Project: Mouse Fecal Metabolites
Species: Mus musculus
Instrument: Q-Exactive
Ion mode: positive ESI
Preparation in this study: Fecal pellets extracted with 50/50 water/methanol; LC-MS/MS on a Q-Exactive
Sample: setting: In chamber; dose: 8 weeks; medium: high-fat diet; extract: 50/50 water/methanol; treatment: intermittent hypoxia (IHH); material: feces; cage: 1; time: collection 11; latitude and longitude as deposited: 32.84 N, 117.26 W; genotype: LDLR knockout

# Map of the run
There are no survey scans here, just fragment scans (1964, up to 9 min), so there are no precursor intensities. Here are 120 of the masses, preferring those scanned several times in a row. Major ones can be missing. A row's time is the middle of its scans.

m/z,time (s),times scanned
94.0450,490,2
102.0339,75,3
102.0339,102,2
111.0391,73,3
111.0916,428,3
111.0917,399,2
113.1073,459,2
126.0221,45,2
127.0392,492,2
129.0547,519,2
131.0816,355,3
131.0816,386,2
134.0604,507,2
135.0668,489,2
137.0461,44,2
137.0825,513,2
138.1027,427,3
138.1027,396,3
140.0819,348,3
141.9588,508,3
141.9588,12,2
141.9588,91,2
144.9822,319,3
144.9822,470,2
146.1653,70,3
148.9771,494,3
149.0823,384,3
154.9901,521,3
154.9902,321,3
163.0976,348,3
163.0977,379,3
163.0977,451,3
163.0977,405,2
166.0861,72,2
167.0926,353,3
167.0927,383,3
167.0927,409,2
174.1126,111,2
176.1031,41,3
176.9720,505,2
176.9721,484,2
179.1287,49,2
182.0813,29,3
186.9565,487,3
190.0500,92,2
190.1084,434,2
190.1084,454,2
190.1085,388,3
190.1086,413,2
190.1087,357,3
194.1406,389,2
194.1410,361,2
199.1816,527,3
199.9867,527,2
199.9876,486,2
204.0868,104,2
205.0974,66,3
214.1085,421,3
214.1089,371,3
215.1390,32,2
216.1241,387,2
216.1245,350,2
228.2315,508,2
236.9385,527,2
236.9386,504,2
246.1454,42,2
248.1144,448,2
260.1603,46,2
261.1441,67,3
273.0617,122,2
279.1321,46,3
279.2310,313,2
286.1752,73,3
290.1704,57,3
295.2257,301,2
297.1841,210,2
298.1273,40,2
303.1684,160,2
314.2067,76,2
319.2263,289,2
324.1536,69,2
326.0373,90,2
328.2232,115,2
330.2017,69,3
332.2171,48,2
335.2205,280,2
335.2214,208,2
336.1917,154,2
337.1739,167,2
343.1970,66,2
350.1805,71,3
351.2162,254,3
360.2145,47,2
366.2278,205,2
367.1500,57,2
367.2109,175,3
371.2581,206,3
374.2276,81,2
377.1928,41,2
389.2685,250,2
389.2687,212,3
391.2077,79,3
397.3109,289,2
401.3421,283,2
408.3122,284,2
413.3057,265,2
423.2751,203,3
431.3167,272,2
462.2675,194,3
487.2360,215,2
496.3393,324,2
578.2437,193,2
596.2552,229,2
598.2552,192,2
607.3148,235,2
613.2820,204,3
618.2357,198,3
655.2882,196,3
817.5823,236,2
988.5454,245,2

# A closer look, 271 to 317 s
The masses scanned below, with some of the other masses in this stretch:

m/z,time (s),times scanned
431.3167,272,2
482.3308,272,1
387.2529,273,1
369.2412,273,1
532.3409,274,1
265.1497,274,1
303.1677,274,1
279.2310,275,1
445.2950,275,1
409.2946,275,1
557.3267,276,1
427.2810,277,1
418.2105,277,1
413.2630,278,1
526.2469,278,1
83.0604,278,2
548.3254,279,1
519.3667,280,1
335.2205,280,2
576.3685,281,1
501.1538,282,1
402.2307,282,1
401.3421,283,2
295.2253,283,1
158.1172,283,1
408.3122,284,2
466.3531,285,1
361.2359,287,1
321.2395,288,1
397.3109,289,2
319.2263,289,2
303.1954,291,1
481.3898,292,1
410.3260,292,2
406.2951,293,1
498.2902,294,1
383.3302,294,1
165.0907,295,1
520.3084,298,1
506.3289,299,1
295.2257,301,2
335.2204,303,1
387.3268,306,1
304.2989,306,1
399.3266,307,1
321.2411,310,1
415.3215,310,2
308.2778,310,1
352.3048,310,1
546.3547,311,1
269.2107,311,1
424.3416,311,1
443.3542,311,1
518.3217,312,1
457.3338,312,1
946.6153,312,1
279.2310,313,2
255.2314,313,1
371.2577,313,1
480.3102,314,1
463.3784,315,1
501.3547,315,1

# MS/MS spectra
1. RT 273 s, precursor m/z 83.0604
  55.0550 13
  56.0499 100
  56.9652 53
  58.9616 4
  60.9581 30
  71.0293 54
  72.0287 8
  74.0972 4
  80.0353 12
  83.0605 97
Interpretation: The ion is C4H7N2+. This scan alone may not settle the call.

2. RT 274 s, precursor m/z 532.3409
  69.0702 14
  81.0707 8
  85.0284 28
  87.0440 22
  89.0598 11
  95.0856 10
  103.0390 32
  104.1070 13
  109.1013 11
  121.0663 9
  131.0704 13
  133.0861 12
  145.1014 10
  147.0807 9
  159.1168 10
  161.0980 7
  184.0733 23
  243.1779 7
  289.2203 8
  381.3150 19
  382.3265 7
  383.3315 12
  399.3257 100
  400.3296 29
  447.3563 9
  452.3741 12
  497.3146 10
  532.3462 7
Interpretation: Losses from the precursor: HPO3 to 452.3741. Small ions: 159.1168 C12H15+, 145.1014 C11H13+, 109.1013 C8H13+, 104.1070 C5H14NO+, 103.0390 C4H7O3+, 95.0856 C7H11+, 89.0598 C4H9O2+, 87.0440 C4H7O2+, 85.0284 C4H5O2+, 81.0707 C6H9+, 69.0702 C5H9+.

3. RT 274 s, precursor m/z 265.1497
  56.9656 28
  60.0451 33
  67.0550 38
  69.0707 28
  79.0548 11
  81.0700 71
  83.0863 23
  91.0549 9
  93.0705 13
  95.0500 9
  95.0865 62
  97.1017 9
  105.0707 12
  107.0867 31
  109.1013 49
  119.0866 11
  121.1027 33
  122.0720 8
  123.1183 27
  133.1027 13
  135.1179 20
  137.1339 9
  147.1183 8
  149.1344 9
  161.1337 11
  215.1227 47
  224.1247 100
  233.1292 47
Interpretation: Small ions: 60.0451 C2H6NO+.

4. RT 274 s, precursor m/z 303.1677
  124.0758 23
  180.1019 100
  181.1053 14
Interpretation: Ion formula probably C17H23N2O3+. Estimated probability 0.53.
Fragment ions:
  124.0758 C7H10NO+
  180.1019 C10H14NO2+

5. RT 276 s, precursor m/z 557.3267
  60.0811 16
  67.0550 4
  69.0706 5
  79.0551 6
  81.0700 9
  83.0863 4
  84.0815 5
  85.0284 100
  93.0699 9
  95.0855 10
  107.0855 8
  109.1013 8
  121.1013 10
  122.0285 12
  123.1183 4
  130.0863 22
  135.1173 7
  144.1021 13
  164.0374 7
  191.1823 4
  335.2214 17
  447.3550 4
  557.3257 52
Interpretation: Small ions: 135.1173 C10H15+, 121.1013 C9H13+, 109.1013 C8H13+, 107.0855 C8H11+, 95.0855 C7H11+, 93.0699 C7H9+, 85.0284 C4H5O2+, 84.0815 C5H10N+, 81.0700 C6H9+, 79.0551 C6H7+, 69.0706 C5H9+, 60.0811 C3H10N+.

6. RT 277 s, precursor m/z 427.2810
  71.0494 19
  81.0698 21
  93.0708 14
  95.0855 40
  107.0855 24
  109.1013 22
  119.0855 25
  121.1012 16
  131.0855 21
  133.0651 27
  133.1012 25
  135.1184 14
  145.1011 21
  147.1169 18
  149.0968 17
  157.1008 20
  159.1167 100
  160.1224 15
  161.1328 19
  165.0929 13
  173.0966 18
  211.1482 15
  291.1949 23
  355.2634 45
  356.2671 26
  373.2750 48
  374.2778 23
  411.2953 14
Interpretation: Ion formula probably C25H40NaO4+. This ion alone may not settle the call. Estimated probability 0.83.
Fragment ions:
  71.0494 C4H7O+
  81.0698 C6H9+
  93.0708 C7H9+
  95.0855 C7H11+
  107.0855 C8H11+
  109.1013 C8H13+
  119.0855 C9H11+
  121.1012 C9H13+
  131.0855 C10H11+
  133.0651 C9H9O+
  133.1012 C10H13+
  145.1011 C11H13+
  147.1169 C11H15+
  149.0968 C10H13O+
  157.1008 C12H13+
  159.1167 C12H15+
  161.1328 C12H17+
  173.0966 C12H13O+
  211.1482 C16H19+
  355.2634 C24H35O2+
  356.2671 C22H37NaO2+•
  373.2750 C24H37O3+

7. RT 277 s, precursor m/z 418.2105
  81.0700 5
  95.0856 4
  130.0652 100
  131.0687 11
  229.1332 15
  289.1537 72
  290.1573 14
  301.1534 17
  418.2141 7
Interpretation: Likely formula C25H27N3O3 ([M+H]+, ion C25H28N3O3+). Estimated probability 0.88.
Fragment ions:
  81.0700 C6H9+
  95.0856 C7H11+
  130.0652 C9H8N+
  229.1332 C14H17N2O+
  289.1537 C16H21N2O3+
  301.1534 C17H21N2O3+
  418.2141 precursor

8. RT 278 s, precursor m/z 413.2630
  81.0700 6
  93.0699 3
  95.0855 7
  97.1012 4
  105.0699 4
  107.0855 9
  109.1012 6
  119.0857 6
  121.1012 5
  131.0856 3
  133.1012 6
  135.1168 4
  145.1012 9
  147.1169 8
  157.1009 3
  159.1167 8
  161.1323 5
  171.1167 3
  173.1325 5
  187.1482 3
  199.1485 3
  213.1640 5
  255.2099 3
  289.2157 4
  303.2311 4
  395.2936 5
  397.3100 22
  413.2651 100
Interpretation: The ion is C24H38NaO4+. Estimated probability 0.97. Class: Steroids and steroid derivatives.
Fragment ions:
  81.0700 C6H9+
  93.0699 C7H9+
  95.0855 C7H11+
  97.1012 C7H13+
  105.0699 C8H9+
  107.0855 C8H11+
  109.1012 C8H13+
  119.0857 C9H11+
  121.1012 C9H13+
  131.0856 C10H11+
  133.1012 C10H13+
  135.1168 C10H15+
  145.1012 C11H13+
  147.1169 C11H15+
  157.1009 C12H13+
  159.1167 C12H15+
  161.1323 C12H17+
  171.1167 C13H15+
  173.1325 C13H17+
  187.1482 C14H19+
  199.1485 C15H19+
  213.1640 C16H21+
  413.2651 precursor

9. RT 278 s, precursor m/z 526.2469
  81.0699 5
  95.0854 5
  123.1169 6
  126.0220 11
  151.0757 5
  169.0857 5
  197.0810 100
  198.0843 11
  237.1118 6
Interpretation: Small ions: 123.1169 C9H15+, 95.0854 C7H11+, 81.0699 C6H9+.

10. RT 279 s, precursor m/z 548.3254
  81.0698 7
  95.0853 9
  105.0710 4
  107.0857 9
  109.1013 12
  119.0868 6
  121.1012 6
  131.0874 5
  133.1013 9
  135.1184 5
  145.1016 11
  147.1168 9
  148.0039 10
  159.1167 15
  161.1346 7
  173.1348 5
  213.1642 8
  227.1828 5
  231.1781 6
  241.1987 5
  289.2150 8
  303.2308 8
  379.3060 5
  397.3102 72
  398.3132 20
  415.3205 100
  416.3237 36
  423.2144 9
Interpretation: Likely formula C27H46O8S ([M+NH4]+, ion C27H50NO8S+).

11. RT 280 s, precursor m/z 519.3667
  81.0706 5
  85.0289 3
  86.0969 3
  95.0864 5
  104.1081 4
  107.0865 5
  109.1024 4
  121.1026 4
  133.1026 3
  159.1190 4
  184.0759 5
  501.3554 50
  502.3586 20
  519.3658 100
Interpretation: Ion formula probably C29H52NaO6+. This scan alone may not settle the call. Estimated probability 0.71.
Fragment ions:
  81.0706 C6H9+
  85.0289 C4H5O2+
  95.0864 C7H11+
  107.0865 C8H11+
  501.3554 C29H50NaO5+
  519.3658 precursor

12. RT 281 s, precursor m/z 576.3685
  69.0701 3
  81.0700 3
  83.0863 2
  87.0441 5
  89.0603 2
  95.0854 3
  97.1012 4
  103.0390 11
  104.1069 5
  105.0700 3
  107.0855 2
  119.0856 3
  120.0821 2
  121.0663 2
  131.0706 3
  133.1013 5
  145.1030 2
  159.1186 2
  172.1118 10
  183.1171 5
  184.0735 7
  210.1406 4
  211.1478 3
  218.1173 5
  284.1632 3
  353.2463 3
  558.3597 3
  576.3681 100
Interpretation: Losses from the precursor: H2O to 558.3597. Small ions: 172.1118 C12H14N+, 133.1013 C10H13+, 131.0706 C6H11O3+, 119.0856 C9H11+, 107.0855 C8H11+, 105.0700 C8H9+, 104.1069 C5H14NO+, 103.0390 C4H7O3+, 97.1012 C7H13+, 95.0854 C7H11+, 89.0603 C4H9O2+, 87.0441 C4H7O2+, 83.0863 C6H11+, 81.0700 C6H9+, 69.0701 C5H9+.

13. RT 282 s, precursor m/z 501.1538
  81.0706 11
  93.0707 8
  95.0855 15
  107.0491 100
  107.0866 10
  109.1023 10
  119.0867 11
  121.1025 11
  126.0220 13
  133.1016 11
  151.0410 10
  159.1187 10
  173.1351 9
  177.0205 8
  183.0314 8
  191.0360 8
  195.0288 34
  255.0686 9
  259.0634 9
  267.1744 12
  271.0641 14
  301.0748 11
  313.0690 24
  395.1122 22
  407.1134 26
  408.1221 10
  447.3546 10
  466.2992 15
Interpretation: Likely formula C29H24O8 ([M+H]+, ion C29H25O8+). Estimated probability 0.87.
Fragment ions:
  81.0706 C6H9+
  93.0707 C7H9+
  95.0855 C7H11+
  107.0491 C7H7O+
  133.1016 C10H13+
  195.0288 C9H7O5+
  313.0690 C17H13O6+
  395.1122 C22H19O7+
  407.1134 C23H19O7+
  408.1221 C23H20O7+•
Structure candidates for C29H24O8 [M+H]+, most likely first:
  gericudranin D, O=C1c2c(O)c(Cc3ccc(O)cc3)c(O)c(Cc3ccc(O)cc3)c2OC(c2ccc(O)cc2)C1O (32%)
  none of these (68%)

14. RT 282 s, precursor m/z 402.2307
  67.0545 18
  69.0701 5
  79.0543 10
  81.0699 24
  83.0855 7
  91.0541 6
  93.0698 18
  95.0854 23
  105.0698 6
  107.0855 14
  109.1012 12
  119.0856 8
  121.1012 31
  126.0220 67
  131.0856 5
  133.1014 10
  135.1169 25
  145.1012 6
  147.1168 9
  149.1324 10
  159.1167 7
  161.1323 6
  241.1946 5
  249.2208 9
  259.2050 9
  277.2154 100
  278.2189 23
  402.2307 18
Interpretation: A weak lead: FA 18:3;O amide of taurine, C20H35NO5S, [M+H]+. Estimated probability 0.62.
Fragment ions:
  67.0545 C5H7+
  69.0701 C5H9+
  79.0543 C6H7+
  81.0699 C6H9+
  83.0855 C6H11+
  91.0541 C7H7+
  93.0698 C7H9+
  95.0854 C7H11+
  105.0698 C8H9+
  107.0855 C8H11+
  109.1012 C8H13+
  119.0856 C9H11+
  121.1012 C9H13+
  126.0220 C2H8NO3S+
  131.0856 C10H11+
  133.1014 C10H13+
  135.1169 C10H15+
  145.1012 C11H13+
  147.1168 C11H15+
  149.1324 C11H17+
  159.1167 C12H15+
  161.1323 C12H17+
  241.1946 C18H25+
  249.2208 C17H29O+
  259.2050 C18H27O+
  277.2154 C18H29O2+
  402.2307 precursor

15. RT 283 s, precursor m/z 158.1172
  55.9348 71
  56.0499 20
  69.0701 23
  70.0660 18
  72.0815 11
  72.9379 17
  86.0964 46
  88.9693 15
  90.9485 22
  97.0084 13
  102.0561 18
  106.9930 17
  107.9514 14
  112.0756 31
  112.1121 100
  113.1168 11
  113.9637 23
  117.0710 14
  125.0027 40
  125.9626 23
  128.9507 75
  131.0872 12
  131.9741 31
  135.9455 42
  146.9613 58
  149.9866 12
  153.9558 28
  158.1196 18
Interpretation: Likely formula C8H15NO2 ([M+H]+, ion C8H16NO2+). Much of the strong signal is not assigned to this ion.

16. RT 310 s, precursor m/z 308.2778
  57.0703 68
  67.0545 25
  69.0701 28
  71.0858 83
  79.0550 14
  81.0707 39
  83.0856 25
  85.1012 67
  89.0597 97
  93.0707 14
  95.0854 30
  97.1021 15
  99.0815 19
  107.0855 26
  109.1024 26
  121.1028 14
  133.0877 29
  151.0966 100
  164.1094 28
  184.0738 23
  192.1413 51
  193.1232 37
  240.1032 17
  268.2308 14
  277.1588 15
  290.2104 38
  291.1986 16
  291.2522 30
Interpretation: Tentatively 2-[2-(2-decoxyethoxy)ethoxy]ethanol, CCCCCCCCCCOCCOCCOCCO or a related isomer (C16H34O4, [M+NH4]+). Estimated probability 0.50. Class: Organooxygen compounds.
Fragment ions:
  57.0703 C4H9+
  67.0545 C5H7+
  69.0701 C5H9+
  71.0858 C5H11+
  79.0550 C6H7+
  81.0707 C6H9+
  83.0856 C6H11+
  85.1012 C6H13+
  93.0707 C7H9+
  95.0854 C7H11+
  97.1021 C7H13+
  99.0815 C6H11O+
  107.0855 C8H11+
  151.0966 C6H15O4+
  291.2522 C16H35O4+
Structure candidates for C16H34O4 [M+NH4]+, most likely first:
  2-[2-(2-decoxyethoxy)ethoxy]ethanol, CCCCCCCCCCOCCOCCOCCO (38%)
  2-[2-[2-(7-methylnonoxy)ethoxy]ethoxy]ethanol, CCC(C)CCCCCCOCCOCCOCCO (4%)
  2-[2-[2-(8-methylnonoxy)ethoxy]ethoxy]ethanol, CC(C)CCCCCCCOCCOCCOCCO (4%)
  2-[2-[2-(3-methylnonoxy)ethoxy]ethoxy]ethanol, CCCCCCC(C)CCOCCOCCOCCO (3%)
  none of these (51%)

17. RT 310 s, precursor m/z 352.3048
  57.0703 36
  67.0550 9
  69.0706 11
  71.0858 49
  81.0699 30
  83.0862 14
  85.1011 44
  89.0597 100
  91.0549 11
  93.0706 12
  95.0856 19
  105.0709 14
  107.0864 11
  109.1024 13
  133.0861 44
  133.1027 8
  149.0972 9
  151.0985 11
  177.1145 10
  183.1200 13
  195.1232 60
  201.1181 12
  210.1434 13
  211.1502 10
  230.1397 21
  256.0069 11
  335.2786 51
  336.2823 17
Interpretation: Likely formula C18H38O5 ([M+NH4]+, ion C18H42NO5+). Estimated probability 0.91. Class: Organooxygen compounds. This scan alone may not settle the call.
Fragment ions:
  57.0703 C4H9+
  67.0550 C5H7+
  69.0706 C5H9+
  71.0858 C5H11+
  81.0699 C6H9+
  83.0862 C6H11+
  85.1011 C6H13+
  91.0549 C7H7+
  93.0706 C7H9+
  95.0856 C7H11+
  107.0864 C8H11+
  195.1232 C8H19O5+
  335.2786 C18H39O5+
Structure candidates for C18H38O5 [M+NH4]+, most likely first:
  2-[2-[2-(2-decoxyethoxy)ethoxy]ethoxy]ethanol, CCCCCCCCCCOCCOCCOCCOCCO (28%)
  2-[2-[2-[2-(8-methylnonoxy)ethoxy]ethoxy]ethoxy]ethanol, CC(C)CCCCCCCOCCOCCOCCOCCO (3%)
  none of these (69%)

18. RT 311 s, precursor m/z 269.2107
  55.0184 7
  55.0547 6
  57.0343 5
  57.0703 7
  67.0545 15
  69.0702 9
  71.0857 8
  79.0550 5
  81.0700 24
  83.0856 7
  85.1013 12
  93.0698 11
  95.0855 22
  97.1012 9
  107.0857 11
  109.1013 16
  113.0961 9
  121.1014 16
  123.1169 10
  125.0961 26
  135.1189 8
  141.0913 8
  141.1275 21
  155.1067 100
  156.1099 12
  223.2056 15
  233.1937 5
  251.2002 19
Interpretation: A weak lead: FA 16:2;O, C16H28O3, [M+H]+. Estimated probability 0.54.
Fragment ions:
  55.0184 C3H3O+
  55.0547 C4H7+
  57.0343 C3H5O+
  57.0703 C4H9+
  67.0545 C5H7+
  69.0702 C5H9+
  71.0857 C5H11+
  79.0550 C6H7+
  81.0700 C6H9+
  83.0856 C6H11+
  85.1013 C6H13+
  93.0698 C7H9+
  95.0855 C7H11+
  97.1012 C7H13+
  107.0857 C8H11+
  109.1013 C8H13+
  113.0961 C7H13O+
  121.1014 C9H13+
  123.1169 C9H15+
  125.0961 C8H13O+
  141.0913 C8H13O2+
  141.1275 C9H17O+
  155.1067 C9H15O2+
  223.2056 C15H27O+
  251.2002 C16H27O2+

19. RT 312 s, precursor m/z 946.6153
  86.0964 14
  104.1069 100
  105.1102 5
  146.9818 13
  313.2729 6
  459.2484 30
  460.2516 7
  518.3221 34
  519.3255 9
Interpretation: Small ions: 104.1069 C5H14NO+, 86.0964 C5H12N+.

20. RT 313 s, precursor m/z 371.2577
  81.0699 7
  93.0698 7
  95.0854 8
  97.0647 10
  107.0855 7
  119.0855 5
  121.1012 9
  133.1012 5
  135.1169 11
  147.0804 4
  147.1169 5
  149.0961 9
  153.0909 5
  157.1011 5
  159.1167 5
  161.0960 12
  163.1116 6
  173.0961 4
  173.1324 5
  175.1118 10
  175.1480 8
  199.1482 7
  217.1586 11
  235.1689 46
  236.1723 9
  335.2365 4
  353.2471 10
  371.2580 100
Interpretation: Likely 3-oxochola-4,6-dien-24-oate, CC(CCC(=O)O)C1CCC2C3C=CC4=CC(=O)CCC4(C)C3CCC12C (C24H34O3, [M+H]+). Estimated probability 0.86. Class: Steroids and steroid derivatives.
Fragment ions:
  81.0699 C6H9+
  93.0698 C7H9+
  95.0854 C7H11+
  97.0647 C6H9O+
  107.0855 C8H11+
  119.0855 C9H11+
  121.1012 C9H13+
  133.1012 C10H13+
  135.1169 C10H15+
  147.0804 C10H11O+
  147.1169 C11H15+
  149.0961 C10H13O+
  153.0909 C9H13O2+
  157.1011 C12H13+
  159.1167 C12H15+
  161.0960 C11H13O+
  163.1116 C11H15O+
  173.0961 C12H13O+
  173.1324 C13H17+
  175.1118 C12H15O+
  175.1480 C13H19+
  199.1482 C15H19+
  217.1586 C15H21O+
  235.1689 C15H23O2+
  335.2365 C24H31O+
  353.2471 C24H33O2+
  371.2580 precursor
Structure candidates for C24H34O3 [M+H]+, most likely first:
  3-oxochola-4,6-dien-24-oate, CC(CCC(=O)O)C1CCC2C3C=CC4=CC(=O)CCC4(C)C3CCC12C (86%)
  C=CCC1CC2=CC(=O)CCC2(C)C2CCC3(C)C(CC(=O)O)CCC3C12 (3%)
  none of these (11%)

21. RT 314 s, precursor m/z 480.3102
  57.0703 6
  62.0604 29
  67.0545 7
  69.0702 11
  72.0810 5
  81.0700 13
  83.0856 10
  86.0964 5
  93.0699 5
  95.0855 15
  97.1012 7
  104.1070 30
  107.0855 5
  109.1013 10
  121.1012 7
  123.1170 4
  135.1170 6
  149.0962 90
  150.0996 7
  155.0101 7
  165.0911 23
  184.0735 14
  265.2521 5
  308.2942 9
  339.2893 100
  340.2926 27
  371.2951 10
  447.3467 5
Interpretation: Ion formula probably C23H47NO7P+. Estimated probability 0.80. Class: Glycerophospholipids.
Fragment ions:
  57.0703 C4H9+
  62.0604 C2H8NO+
  67.0545 C5H7+
  69.0702 C5H9+
  72.0810 C4H10N+
  81.0700 C6H9+
  83.0856 C6H11+
  86.0964 C5H12N+
  93.0699 C7H9+
  95.0855 C7H11+
  97.1012 C7H13+
  104.1070 C5H14NO+
  107.0855 C8H11+
  109.1013 C8H13+
  121.1012 C9H13+
  123.1170 C9H15+
  135.1170 C10H15+
  149.0962 C10H13O+
  155.0101 C3H8O5P+
  165.0911 C10H13O2+
  184.0735 C5H15NO4P+
  265.2521 C18H33O+
  308.2942 C20H38NO+
  339.2893 C21H39O3+

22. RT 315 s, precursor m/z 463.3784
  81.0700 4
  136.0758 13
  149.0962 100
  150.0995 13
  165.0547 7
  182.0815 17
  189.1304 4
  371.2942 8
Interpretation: Ion formula probably C29H51O4+. This ion alone may not settle the call. Estimated probability 0.57.
Fragment ions:
  81.0700 C6H9+
  149.0962 C10H13O+
  165.0547 C9H9O3+

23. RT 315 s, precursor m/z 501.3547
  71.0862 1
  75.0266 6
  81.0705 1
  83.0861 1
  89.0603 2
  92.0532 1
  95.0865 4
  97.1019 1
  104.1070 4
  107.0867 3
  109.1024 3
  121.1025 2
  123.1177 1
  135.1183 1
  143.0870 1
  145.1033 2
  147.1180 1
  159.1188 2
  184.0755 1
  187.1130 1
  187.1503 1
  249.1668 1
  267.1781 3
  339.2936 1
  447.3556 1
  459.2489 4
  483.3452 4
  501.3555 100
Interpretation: Ion formula probably C31H49O5+. This scan alone may not settle the call.

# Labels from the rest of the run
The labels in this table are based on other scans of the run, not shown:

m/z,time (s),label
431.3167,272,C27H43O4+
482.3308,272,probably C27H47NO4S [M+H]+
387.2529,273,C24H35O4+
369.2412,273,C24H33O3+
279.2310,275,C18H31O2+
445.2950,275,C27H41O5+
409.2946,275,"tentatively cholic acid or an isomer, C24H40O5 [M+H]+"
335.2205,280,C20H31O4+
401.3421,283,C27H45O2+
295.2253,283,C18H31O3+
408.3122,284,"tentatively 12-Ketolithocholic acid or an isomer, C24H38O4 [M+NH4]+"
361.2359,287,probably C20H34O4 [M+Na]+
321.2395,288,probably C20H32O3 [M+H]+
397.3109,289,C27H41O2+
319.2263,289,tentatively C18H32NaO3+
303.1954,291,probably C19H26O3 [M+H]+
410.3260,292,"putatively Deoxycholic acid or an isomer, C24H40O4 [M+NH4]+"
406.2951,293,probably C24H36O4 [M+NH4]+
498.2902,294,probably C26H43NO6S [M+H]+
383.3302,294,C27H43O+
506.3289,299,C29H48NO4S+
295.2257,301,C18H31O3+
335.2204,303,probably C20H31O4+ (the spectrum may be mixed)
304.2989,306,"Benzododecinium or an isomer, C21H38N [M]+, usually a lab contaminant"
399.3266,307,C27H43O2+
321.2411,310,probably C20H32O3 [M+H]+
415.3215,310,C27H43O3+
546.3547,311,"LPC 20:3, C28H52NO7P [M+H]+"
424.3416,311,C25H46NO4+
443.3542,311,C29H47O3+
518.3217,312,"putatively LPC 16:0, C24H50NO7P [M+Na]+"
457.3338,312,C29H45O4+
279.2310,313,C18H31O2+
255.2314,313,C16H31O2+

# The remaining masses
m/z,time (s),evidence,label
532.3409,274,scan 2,unknown
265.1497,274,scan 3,unknown
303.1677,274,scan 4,tentatively C17H23N2O3+
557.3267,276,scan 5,unknown
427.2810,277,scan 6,tentatively C25H40NaO4+
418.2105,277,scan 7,probably C25H27N3O3 [M+H]+
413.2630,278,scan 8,C24H38NaO4+
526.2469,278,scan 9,unknown
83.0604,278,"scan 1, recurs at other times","probably C4H7N2+ (perhaps background, or a peak's tail)"
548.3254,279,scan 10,probably C27H46O8S [M+NH4]+
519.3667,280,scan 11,tentatively C29H52NaO6+
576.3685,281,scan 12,unknown
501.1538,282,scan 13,probably C29H24O8 [M+H]+
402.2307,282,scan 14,"tentatively FA 18:3;O amide of taurine, C20H35NO5S [M+H]+"
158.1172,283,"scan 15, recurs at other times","probably C8H15NO2 [M+H]+ (the spectrum may be mixed) (perhaps background, or a peak's tail)"
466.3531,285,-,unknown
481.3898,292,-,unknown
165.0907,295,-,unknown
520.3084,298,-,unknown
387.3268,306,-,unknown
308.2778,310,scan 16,"tentatively 2-[2-(2-decoxyethoxy)ethoxy]ethanol or an isomer, C16H34O4 [M+NH4]+, usually a lab contaminant"
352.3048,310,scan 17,probably C18H38O5 [M+NH4]+
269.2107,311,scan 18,"tentatively FA 16:2;O, C16H28O3 [M+H]+"
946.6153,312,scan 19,unknown
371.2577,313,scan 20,"likely 3-oxochola-4,6-dien-24-oate, C24H34O3 [M+H]+"
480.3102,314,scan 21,tentatively C23H47NO7P+
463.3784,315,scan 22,tentatively C29H51O4+
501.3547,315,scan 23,tentatively C31H49O5+